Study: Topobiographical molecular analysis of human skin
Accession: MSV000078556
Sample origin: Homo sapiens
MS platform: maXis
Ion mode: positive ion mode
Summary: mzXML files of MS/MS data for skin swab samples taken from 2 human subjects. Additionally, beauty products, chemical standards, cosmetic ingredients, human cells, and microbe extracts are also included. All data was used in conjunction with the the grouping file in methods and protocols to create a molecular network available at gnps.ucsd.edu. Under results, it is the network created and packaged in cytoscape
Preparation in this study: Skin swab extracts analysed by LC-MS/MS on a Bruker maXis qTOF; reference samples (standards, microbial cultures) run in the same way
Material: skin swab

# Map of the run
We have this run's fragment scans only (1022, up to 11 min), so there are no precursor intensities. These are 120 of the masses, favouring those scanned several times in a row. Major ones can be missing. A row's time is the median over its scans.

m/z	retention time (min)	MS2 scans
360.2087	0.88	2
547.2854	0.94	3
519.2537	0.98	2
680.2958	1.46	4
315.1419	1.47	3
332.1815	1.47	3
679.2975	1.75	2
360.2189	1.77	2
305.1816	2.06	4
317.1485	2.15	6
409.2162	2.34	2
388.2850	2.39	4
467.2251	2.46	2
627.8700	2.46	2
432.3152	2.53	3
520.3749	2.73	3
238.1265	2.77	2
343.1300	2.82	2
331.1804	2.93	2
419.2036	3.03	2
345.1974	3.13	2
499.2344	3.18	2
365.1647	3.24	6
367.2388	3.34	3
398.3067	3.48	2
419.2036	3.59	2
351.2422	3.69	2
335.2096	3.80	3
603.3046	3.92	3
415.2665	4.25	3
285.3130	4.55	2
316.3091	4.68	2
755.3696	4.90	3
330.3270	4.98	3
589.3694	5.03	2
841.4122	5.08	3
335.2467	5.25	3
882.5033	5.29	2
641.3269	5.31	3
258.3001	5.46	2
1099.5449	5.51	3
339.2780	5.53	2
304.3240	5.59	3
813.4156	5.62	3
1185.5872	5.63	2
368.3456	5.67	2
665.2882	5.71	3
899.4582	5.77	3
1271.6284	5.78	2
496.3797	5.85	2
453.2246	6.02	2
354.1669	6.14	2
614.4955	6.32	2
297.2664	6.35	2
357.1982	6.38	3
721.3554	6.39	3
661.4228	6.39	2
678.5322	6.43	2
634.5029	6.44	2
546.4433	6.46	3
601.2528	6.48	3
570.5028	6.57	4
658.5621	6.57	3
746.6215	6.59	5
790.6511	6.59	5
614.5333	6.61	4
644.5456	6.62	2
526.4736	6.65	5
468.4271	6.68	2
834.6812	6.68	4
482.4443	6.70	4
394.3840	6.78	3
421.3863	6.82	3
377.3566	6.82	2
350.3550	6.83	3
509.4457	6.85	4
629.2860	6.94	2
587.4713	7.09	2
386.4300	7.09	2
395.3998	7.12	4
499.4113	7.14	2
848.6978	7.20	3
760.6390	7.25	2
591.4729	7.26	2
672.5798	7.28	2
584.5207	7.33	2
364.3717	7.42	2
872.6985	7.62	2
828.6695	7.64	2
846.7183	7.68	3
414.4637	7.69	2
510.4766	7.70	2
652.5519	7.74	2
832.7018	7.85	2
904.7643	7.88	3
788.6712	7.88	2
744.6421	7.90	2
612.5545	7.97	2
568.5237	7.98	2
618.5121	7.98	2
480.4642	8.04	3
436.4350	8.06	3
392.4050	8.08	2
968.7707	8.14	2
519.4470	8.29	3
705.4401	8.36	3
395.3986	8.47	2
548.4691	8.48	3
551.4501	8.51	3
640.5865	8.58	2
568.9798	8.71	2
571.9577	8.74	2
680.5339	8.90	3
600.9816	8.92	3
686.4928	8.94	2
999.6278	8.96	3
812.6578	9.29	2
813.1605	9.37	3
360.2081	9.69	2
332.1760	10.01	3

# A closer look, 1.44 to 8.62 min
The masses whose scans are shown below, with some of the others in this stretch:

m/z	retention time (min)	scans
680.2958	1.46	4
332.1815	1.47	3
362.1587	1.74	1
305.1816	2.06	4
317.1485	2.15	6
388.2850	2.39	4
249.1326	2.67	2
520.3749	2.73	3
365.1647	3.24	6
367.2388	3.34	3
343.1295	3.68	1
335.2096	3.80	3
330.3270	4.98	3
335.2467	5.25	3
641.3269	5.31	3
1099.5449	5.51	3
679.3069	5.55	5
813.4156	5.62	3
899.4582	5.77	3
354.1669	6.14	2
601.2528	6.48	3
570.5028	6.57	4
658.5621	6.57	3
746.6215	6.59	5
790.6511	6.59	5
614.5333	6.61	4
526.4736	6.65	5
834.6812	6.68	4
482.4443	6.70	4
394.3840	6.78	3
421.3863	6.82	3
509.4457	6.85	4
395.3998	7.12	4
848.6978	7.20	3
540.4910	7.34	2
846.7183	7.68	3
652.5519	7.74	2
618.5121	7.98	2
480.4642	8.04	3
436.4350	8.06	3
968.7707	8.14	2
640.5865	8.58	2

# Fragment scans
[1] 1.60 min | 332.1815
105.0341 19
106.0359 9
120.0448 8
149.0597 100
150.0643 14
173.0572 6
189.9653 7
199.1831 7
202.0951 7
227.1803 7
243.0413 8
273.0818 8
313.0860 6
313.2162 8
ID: Tentative composition C19H26NO4+. A better scan would help confirm this.
Peak formulas, by exact mass: 105.0341 = C7H5O+ | 149.0597 = C9H9O2+ | 173.0572 = C11H9O2+ | 227.1803 = C17H23+

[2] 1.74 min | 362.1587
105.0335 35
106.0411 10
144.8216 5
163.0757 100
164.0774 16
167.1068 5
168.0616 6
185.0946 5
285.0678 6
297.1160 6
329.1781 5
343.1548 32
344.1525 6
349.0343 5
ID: Tentative composition C19H24NO6+.
Peak formulas, by exact mass: 105.0335 = C7H5O+ | 163.0757 = C10H11O2+ | 167.1068 = C10H15O2+ | 185.0946 = C13H13O+

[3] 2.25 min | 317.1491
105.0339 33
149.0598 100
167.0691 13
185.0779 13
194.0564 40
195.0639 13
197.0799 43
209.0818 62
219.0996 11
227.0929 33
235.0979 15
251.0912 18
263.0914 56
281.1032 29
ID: Tentative composition C17H21N2O4+.
Peak formulas, by exact mass: 105.0339 = C7H5O+ | 149.0598 = C9H9O2+ | 167.0691 = C9H11O3+ | 185.0779 = C9H13O4+ | 195.0639 = C10H11O4+ | 197.0799 = C10H13O4+ | 219.0996 = C13H15O3+

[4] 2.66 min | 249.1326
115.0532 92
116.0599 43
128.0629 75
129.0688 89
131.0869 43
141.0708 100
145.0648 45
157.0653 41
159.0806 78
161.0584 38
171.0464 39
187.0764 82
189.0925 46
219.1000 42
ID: The ion is C11H21O6+. A better scan would help confirm this.

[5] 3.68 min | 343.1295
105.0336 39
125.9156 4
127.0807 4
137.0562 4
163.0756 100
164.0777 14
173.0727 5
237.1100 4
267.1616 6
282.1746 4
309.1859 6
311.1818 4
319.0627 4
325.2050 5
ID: Tentative composition C13H24N2NaO5S+. This spectrum alone may not be enough to confirm it.
Peak formulas, by exact mass: 105.0336 = C7H5O+ | 163.0756 = C10H11O2+

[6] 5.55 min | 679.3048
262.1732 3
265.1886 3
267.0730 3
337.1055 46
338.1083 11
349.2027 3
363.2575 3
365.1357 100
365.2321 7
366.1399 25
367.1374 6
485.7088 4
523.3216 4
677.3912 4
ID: Tentative composition C33H52KO12+. Another ion of the same compound would help confirm this.
Peak formulas, by exact mass: 365.2321 = C21H33O5+

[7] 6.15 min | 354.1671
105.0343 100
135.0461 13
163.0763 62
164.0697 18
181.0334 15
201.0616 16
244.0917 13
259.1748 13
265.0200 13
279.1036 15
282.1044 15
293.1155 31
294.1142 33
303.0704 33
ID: Tentative composition C21H24NO4+. A better scan would help confirm this.
Peak formulas, by exact mass: 105.0343 = C7H5O+ | 163.0763 = C10H11O2+ | 164.0697 = C9H10NO2+ | 293.1155 = C19H17O3+ | 294.1142 = C18H16NO3+

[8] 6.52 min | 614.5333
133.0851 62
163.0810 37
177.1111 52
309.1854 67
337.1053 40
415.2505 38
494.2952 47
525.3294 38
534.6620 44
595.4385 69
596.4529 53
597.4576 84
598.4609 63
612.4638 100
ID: Tentative composition C36H72NO6+. This spectrum alone may not be enough to confirm it.

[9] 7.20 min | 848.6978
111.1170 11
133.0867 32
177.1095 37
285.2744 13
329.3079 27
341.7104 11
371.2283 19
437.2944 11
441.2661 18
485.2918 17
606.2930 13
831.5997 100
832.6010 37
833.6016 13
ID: Tentative composition C46H94N3O10+. Another ion of the same compound would help confirm this.

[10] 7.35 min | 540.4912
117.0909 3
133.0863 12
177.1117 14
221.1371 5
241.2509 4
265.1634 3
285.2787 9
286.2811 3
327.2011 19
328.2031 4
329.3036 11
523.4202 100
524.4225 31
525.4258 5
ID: Tentative composition C33H66NO4+. Much of the strong signal is not assigned to this ion.

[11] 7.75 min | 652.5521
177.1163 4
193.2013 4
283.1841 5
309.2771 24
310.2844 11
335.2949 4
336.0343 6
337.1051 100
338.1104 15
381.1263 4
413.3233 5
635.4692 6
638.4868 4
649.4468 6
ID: Tentative composition C39H74NO6+. A better scan would help confirm this.

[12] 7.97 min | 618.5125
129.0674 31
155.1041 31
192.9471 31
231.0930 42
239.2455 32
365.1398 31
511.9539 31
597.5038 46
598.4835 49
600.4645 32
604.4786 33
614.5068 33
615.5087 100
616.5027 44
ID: Tentative composition C38H68NO5+.

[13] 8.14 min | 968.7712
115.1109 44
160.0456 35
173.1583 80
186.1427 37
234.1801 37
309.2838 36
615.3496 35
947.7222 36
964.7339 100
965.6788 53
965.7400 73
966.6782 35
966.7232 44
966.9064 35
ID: Tentative composition C63H102NO6+.

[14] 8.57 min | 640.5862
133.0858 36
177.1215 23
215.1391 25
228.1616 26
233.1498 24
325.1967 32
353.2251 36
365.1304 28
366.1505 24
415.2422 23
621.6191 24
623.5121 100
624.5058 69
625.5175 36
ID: Tentative composition C39H78NO5+.

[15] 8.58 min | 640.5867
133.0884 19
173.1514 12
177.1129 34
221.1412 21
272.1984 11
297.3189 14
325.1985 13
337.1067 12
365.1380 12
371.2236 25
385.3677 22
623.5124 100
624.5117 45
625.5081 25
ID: Tentative composition C39H78NO5+.

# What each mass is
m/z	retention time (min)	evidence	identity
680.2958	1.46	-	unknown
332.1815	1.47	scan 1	tentatively C19H26NO4+
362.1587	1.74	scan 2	tentatively C19H24NO6+
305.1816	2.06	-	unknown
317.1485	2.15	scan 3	tentatively C17H21N2O4+
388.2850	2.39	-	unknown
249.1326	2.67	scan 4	probably C11H21O6+
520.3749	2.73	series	likely a PEG-type polymer or detergent, one of a series 44.026 Da apart in neutral mass
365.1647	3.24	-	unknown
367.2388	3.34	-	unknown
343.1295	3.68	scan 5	tentatively C13H24N2NaO5S+
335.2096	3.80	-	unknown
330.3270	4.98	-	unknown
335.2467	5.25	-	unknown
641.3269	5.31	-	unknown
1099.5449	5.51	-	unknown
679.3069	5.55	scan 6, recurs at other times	tentatively C33H52KO12+ (perhaps background, or a peak's tail)
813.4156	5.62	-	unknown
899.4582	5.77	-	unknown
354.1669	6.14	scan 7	tentatively C21H24NO4+
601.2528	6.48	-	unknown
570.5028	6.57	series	likely a PEG-type polymer or detergent, one of a series 44.026 Da apart in neutral mass
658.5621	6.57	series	likely a PEG-type polymer or detergent, one of a series 44.026 Da apart in neutral mass
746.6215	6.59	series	likely a PEG-type polymer or detergent, one of a series 44.026 Da apart in neutral mass
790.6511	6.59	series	likely a PEG-type polymer or detergent, one of a series 44.026 Da apart in neutral mass
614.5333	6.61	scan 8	tentatively C36H72NO6+, in a PEG-type series, so probably a contaminant
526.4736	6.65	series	likely a PEG-type polymer or detergent, one of a series 44.026 Da apart in neutral mass
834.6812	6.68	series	likely a PEG-type polymer or detergent, one of a series 44.026 Da apart in neutral mass
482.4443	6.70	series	likely a PEG-type polymer or detergent, one of a series 44.026 Da apart in neutral mass
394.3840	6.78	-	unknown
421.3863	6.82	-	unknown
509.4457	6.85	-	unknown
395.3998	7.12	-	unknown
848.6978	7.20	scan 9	tentatively C46H94N3O10+
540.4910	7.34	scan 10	tentatively C33H66NO4+ (the spectrum may be mixed), in a PEG-type series, so probably a contaminant
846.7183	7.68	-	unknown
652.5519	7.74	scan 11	tentatively C39H74NO6+
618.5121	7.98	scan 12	tentatively C38H68NO5+
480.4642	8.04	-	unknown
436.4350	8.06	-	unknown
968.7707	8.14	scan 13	tentatively C63H102NO6+
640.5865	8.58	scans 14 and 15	tentatively C39H78NO5+